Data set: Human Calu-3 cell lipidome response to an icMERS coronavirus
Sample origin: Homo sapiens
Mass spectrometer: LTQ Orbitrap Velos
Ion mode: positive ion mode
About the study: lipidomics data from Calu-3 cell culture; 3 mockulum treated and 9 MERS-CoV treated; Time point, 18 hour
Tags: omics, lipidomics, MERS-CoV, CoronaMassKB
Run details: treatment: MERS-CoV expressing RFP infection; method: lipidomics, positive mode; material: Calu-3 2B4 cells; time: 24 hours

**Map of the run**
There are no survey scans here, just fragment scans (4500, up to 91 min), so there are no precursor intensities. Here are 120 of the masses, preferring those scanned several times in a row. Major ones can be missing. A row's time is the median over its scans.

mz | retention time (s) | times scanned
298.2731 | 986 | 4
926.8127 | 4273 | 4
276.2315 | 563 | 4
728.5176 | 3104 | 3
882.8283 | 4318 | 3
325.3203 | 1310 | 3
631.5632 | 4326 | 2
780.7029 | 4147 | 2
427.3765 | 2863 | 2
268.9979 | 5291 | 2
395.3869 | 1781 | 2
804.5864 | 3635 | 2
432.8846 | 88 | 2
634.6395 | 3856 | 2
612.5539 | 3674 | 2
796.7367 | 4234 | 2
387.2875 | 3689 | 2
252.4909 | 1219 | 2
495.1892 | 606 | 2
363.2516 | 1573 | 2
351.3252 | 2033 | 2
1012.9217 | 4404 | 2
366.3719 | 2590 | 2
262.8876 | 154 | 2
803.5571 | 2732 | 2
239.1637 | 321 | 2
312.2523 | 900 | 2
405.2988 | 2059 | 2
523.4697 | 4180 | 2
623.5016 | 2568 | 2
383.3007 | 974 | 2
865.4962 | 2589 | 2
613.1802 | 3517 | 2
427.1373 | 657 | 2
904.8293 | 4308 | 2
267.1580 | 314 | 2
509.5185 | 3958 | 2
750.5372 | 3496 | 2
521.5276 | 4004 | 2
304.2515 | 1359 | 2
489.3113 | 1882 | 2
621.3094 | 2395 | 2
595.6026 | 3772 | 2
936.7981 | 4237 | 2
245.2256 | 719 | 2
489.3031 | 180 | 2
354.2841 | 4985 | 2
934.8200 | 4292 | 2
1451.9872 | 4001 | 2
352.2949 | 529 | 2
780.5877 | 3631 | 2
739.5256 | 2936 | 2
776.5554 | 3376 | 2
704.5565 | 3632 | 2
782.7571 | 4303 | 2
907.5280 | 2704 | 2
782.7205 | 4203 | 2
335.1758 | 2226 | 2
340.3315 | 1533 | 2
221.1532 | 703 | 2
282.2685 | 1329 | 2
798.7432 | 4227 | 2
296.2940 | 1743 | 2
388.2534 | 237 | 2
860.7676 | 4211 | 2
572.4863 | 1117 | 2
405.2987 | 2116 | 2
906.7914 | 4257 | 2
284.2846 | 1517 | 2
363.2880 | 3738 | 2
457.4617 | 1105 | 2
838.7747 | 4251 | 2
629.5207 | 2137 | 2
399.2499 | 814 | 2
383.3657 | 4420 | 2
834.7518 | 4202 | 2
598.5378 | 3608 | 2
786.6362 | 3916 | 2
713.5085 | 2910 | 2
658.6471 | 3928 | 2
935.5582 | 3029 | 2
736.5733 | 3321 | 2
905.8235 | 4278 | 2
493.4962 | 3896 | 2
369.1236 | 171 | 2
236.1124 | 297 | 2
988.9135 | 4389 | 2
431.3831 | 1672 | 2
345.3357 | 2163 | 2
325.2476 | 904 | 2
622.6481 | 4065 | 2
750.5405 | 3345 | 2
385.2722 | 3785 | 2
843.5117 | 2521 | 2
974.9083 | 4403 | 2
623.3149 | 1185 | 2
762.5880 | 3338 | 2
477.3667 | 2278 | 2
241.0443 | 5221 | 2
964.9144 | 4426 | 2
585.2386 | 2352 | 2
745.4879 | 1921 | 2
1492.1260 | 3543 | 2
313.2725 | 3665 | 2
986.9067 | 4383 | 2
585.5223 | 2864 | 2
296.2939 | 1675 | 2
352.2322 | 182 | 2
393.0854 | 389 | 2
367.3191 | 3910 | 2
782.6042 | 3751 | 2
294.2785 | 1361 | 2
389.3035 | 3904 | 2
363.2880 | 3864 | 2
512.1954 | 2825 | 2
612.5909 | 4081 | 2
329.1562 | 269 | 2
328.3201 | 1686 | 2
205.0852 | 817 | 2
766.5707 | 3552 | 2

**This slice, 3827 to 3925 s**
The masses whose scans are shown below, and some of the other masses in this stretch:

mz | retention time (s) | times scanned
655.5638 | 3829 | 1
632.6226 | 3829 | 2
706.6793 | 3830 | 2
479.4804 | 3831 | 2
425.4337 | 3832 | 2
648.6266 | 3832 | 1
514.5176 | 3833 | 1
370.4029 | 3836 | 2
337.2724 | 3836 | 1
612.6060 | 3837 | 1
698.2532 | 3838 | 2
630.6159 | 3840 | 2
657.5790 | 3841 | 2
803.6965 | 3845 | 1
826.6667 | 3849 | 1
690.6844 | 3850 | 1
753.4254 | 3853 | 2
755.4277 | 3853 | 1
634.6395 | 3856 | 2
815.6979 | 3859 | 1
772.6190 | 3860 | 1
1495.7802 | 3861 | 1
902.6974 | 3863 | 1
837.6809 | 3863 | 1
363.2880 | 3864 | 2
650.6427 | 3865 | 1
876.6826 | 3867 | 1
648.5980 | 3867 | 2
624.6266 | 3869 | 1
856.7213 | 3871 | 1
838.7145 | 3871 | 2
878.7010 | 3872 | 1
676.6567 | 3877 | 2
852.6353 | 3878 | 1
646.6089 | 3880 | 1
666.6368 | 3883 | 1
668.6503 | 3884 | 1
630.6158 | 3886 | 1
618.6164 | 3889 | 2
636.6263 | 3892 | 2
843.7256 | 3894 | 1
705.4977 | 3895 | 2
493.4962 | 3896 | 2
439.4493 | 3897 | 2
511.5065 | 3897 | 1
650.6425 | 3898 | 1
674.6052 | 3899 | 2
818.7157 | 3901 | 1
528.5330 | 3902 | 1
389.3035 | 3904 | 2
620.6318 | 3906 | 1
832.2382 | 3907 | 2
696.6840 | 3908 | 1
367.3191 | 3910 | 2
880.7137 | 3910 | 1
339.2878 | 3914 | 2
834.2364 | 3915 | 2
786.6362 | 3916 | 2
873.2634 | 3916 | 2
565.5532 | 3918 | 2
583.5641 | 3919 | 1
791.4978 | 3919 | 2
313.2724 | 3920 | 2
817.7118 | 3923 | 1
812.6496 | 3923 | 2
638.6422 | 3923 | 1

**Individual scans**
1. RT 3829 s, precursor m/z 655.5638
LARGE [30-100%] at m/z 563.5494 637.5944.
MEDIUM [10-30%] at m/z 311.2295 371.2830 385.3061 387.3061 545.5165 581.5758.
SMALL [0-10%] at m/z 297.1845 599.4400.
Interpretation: Best ion formula, uncertain: C43H75O4+. A better scan would help confirm this.

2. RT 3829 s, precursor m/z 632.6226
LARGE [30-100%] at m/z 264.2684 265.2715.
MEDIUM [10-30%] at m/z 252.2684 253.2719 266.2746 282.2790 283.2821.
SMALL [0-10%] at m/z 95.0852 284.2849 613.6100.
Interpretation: Best ion formula, uncertain: C42H80NO2+. The selected precursor is its M+2 isotope peak.

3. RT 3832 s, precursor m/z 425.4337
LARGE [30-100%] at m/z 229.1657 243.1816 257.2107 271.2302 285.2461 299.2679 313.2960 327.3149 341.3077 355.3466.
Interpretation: Best ion formula, uncertain: C28H57O2+. Much of the strong signal is not assigned to this ion.

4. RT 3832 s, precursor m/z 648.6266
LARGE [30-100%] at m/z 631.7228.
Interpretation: The ion is C42H82NO3+. A better scan would help confirm this. Much of the strong signal is not assigned to this ion.

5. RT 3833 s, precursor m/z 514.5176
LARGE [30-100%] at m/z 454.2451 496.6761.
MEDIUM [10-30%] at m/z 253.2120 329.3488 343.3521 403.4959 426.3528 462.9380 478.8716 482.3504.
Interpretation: Best ion formula, uncertain: C32H68NO3+. A better scan would help confirm this.

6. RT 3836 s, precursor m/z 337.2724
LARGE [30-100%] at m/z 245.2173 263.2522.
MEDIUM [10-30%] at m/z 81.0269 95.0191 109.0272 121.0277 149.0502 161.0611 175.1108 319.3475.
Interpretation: Best ion formula, uncertain: C21H37O3+. A better scan would help confirm this.

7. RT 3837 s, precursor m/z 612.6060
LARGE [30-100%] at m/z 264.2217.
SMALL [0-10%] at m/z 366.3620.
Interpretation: The ion is C42H78NO+. Another ion of the same compound would help confirm this. Much of the strong signal is not assigned to this ion.

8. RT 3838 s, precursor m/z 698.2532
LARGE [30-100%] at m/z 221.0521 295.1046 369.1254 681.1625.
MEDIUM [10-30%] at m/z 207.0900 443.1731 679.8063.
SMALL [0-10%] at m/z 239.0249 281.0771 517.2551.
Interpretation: Reads as siloxane background ion. A better scan would help confirm this. (p = 0.93)

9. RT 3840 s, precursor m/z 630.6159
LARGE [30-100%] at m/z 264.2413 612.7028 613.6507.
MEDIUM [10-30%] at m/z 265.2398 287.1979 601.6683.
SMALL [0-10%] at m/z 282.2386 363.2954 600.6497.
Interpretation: The ion is C42H80NO2+. A better scan would help confirm this. Much of the strong signal is not assigned to this ion.

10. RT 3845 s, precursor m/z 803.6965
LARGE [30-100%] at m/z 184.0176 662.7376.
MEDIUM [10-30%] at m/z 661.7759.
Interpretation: Likely the lipid PE-Cer 44:0;O2 (C46H95N2O6P, [M+H]+). A better scan would help confirm this. (p = 0.75)

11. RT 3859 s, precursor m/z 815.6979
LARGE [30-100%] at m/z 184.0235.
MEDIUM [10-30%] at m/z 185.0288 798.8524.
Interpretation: The ion is C47H96N2O6P+.

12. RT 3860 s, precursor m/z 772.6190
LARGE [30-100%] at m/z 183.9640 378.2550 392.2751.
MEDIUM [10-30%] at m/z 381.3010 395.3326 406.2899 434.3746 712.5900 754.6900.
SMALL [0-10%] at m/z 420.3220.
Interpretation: Best ion formula, uncertain: C44H87NO7P+. (p = 0.66).
Assigned peaks: 434.3746 = C24H53NO3P+; 420.3220 = C22H47NO4P+; 183.9640 = C2H3NO7P+

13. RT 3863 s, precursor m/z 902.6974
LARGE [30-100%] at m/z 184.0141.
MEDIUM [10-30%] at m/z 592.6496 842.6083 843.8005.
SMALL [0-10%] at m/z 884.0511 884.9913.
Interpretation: Likely the lipid PC O-44:4 (C52H98NO7P, [M+Na]+). Another ion of the same compound would help confirm this. (p = 0.77)

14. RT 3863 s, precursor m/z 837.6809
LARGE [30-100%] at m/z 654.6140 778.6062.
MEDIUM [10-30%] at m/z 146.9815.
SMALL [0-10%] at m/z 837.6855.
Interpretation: Likely the lipid SM 42:1;O2 (C47H95N2O6P, [M+Na]+). (p = 0.83).
Assigned peaks: 837.6855 = C47H95N2NaO6P+ (precursor); 778.6062 = C44H86NNaO6P+ (C3H9N lost); 146.9815 = C2H5NaO4P+

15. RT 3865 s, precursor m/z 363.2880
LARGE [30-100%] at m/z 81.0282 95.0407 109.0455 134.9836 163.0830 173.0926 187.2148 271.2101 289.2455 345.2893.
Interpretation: The ion is C23H39O3+. A better scan would help confirm this.

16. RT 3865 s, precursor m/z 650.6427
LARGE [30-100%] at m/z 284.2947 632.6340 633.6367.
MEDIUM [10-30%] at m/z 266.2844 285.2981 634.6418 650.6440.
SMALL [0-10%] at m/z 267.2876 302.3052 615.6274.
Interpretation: The ion is C42H84NO3+. A better scan would help confirm this.

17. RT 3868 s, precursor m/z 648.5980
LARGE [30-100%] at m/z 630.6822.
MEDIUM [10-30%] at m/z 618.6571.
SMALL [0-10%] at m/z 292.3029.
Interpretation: Reads as inorganic or metal-containing ion. (p = 0.65)

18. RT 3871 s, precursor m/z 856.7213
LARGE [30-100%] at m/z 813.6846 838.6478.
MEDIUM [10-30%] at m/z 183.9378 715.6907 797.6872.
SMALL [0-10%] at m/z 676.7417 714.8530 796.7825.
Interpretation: Best ion formula, uncertain: C50H98NO9+. A better scan would help confirm this.

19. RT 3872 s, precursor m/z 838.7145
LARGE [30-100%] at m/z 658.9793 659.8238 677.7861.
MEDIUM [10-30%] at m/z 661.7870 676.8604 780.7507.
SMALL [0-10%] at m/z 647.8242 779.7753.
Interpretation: The ion is C50H96NO8+. A better scan would help confirm this. Much of the strong signal is not assigned to this ion.

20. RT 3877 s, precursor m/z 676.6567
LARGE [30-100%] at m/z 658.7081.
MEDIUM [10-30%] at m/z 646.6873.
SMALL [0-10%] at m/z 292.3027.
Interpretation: Reads as inorganic or metal-containing ion. A better scan would help confirm this. (p = 0.78)

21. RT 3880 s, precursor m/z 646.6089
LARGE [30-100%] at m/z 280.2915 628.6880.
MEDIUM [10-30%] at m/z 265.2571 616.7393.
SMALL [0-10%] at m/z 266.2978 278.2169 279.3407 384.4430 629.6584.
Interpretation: The ion is C40H81NNaO3+. Another ion of the same compound would help confirm this.

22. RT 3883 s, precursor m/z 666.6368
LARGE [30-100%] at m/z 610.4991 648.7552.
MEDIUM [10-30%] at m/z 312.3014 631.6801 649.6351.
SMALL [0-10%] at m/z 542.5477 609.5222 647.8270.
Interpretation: Best ion formula, uncertain: C42H84NO4+. Much of the strong signal is not assigned to this ion.

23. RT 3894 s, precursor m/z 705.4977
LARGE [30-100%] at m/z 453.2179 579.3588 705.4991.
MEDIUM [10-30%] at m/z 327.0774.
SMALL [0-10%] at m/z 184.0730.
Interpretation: Best ion formula, uncertain: C45H70O4P+. A better scan would help confirm this. (p = 0.71).
Possible structures for C45H69O4P [M+H]+ (probability): tris(4-nonylphenyl) phosphate, CCCCCCCCCc1ccc(OP(=O)(Oc2ccc(CCCCCCCCC)cc2)Oc2ccc(CCCCCCCCC)cc2)cc1 0.05; tris(2-nonylphenyl) phosphate, CCCCCCCCCc1ccccc1OP(=O)(Oc1ccccc1CCCCCCCCC)Oc1ccccc1CCCCCCCCC 0.05; not listed 0.90
Assigned peaks: 705.4991 = C45H70O4P+ (precursor); 579.3588 = C36H52O4P+; 453.2179 = C27H34O4P+; 327.0774 = C18H16O4P+

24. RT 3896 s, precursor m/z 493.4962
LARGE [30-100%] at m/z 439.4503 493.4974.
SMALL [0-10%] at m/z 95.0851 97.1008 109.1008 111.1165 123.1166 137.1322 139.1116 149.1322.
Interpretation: Best ion formula, uncertain: C33H65O2+. A better scan would help confirm this. (p = 0.72).
Assigned peaks: 493.4974 = C33H65O2+ (precursor); 439.4503 = C29H59O2+ (C4H6 lost); 149.1322 = C11H17+; 139.1116 = C9H15O+; 137.1322 = C10H17+; 123.1166 = C9H15+; 111.1165 = C8H15+; 109.1008 = C8H13+; 97.1008 = C7H13+; 95.0851 = C7H11+

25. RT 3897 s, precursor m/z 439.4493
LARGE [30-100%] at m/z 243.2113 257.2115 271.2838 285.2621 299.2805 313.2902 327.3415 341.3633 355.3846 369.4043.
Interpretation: Best ion formula, uncertain: C29H59O2+. A better scan would help confirm this. Much of the strong signal is not assigned to this ion.

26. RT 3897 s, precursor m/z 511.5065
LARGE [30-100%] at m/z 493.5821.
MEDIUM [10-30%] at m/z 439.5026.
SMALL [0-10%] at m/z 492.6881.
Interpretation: The ion is C33H67O3+. A better scan would help confirm this. Much of the strong signal is not assigned to this ion.

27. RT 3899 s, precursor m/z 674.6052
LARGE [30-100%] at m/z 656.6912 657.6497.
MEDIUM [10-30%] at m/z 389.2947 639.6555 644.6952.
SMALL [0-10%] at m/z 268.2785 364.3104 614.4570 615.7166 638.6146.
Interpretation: Best ion formula, uncertain: C43H80NO4+. A better scan would help confirm this.

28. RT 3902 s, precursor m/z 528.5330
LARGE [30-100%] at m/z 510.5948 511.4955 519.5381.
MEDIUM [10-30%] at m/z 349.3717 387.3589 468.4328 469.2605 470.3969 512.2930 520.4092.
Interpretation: Best ion formula, uncertain: C33H70NO3+. A better scan would help confirm this.

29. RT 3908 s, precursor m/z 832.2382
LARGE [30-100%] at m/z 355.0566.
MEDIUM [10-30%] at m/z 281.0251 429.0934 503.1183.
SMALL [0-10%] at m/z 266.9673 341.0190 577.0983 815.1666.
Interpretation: Reads as siloxane background ion. A better scan would help confirm this. (p = 0.93)

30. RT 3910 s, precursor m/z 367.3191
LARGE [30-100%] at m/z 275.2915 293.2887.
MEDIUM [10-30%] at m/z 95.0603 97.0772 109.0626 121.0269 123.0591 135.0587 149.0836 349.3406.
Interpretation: The ion is C23H43O3+. A better scan would help confirm this.

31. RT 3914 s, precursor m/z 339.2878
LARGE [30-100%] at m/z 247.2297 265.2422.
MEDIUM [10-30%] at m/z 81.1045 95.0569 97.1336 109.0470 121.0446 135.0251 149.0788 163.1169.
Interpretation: The ion is C21H39O3+. A better scan would help confirm this.

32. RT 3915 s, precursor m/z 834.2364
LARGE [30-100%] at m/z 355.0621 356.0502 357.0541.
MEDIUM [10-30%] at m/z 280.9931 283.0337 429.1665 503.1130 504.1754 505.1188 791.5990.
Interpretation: Reads as siloxane background ion. A better scan would help confirm this. (p = 0.93)

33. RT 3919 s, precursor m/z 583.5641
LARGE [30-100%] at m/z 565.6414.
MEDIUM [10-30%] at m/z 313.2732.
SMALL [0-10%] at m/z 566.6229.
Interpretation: Best ion formula, uncertain: C37H75O4+. A better scan would help confirm this. Much of the strong signal is not assigned to this ion.

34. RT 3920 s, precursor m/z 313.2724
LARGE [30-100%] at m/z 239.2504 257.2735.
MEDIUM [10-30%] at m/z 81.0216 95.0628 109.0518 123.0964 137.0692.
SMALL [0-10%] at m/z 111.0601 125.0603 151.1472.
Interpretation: Best ion formula, uncertain: C19H37O3+. A better scan would help confirm this.

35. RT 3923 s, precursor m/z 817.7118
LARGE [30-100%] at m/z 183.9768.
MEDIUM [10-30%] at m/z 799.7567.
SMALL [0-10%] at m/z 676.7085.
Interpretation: Best ion formula, uncertain: C47H98N2O6P+. A better scan would help confirm this.

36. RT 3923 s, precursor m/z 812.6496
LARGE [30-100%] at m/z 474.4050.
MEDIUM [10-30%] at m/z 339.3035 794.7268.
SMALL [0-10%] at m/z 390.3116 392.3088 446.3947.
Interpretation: C47H91NO7P+; most likely C47H90NO7P as [M+H]+. No structure assigned. (p = 0.92). Likely class: Glycerophospholipids. A better scan would help confirm this.
Assigned peaks: 474.4050 = C27H57NO3P+; 390.3116 = C21H45NO3P+; 339.3035 = C25H39+

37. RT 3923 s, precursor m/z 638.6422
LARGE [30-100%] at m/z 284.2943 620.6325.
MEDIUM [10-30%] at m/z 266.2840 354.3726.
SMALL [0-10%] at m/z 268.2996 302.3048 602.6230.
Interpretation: Likely the lipid Cer 41:0;O2 (C41H83NO3, [M+H]+). (p = 0.82).
Assigned peaks: 620.6325 = C41H82NO2+ (H2O lost); 602.6230 = C41H80NO+ (2 H2O lost); 354.3726 = C23H48NO+; 302.3048 = C18H40NO2+; 284.2943 = C18H38NO+; 268.2996 = C18H38N+; 266.2840 = C18H36N+

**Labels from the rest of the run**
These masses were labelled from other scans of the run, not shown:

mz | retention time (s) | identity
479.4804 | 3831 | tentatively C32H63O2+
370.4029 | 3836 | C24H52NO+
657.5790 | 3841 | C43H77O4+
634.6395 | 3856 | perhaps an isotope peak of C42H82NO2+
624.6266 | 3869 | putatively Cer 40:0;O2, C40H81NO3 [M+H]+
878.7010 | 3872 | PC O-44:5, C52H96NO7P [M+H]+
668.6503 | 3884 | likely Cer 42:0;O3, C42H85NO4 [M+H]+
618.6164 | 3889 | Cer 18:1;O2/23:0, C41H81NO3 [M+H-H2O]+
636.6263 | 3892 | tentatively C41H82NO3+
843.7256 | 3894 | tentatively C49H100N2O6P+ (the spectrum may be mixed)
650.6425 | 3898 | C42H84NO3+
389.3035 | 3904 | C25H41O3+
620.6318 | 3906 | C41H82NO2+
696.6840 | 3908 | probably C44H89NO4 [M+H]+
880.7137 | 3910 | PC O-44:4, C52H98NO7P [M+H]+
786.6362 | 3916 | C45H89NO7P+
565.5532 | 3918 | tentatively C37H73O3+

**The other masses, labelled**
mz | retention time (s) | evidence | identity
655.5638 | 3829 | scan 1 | tentatively C43H75O4+
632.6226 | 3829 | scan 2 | perhaps an isotope peak of C42H80NO2+
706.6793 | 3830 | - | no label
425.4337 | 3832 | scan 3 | tentatively C28H57O2+ (the spectrum may be mixed)
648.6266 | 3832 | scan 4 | probably C42H82NO3+ (the spectrum may be mixed)
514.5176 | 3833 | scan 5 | tentatively C32H68NO3+
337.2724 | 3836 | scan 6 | tentatively C21H37O3+
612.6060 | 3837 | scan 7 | probably C42H78NO+ (the spectrum may be mixed)
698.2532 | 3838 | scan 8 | probably a siloxane background ion
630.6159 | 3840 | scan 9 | probably C42H80NO2+ (the spectrum may be mixed)
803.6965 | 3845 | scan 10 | likely PE-Cer 44:0;O2, C46H95N2O6P [M+H]+
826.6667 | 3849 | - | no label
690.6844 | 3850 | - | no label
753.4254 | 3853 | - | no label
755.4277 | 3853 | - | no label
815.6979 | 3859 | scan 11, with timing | probably [M+H]+ of the molecule that gives 837.6809 (likely SM 42:1;O2)
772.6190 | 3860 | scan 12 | tentatively C44H87NO7P+
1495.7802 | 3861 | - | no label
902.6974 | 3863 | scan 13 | likely PC O-44:4, C52H98NO7P [M+Na]+
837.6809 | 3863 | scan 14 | likely SM 42:1;O2, C47H95N2O6P [M+Na]+
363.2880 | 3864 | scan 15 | probably C23H39O3+
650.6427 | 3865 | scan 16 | probably C42H84NO3+
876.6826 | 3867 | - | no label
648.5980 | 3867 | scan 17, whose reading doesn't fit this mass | no label
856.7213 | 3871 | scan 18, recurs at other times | tentatively C50H98NO9+ (perhaps background, or a peak's tail)
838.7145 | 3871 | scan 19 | probably C50H96NO8+ (the spectrum may be mixed)
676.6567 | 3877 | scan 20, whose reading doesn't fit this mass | no label
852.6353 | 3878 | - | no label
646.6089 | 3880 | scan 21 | probably C40H81NNaO3+
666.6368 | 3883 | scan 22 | tentatively C42H84NO4+ (the spectrum may be mixed)
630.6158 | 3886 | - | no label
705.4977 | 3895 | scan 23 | tentatively C45H70O4P+
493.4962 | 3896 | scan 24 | tentatively C33H65O2+
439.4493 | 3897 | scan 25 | tentatively C29H59O2+ (the spectrum may be mixed)
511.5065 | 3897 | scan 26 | probably C33H67O3+ (the spectrum may be mixed)
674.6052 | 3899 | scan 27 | tentatively C43H80NO4+
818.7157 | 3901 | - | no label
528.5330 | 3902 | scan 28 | tentatively C33H70NO3+
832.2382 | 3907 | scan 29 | probably a siloxane background ion
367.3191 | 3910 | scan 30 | probably C23H43O3+
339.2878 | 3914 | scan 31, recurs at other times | probably C21H39O3+ (perhaps background, or a peak's tail)
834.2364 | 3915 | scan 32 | probably a siloxane background ion
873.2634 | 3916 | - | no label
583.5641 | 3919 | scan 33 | tentatively C37H75O4+ (the spectrum may be mixed)
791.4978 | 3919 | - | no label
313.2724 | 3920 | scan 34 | tentatively C19H37O3+
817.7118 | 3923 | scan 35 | tentatively C47H98N2O6P+
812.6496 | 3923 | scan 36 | probably C47H90NO7P [M+H]+
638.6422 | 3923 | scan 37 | likely Cer 41:0;O2, C41H83NO3 [M+H]+

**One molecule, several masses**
- At 3863 s, 2 masses probably come from one molecule, likely SM 42:1;O2 (C47H95N2O6P): 837.6809 [M+Na]+ and 815.6979 [M+H]+.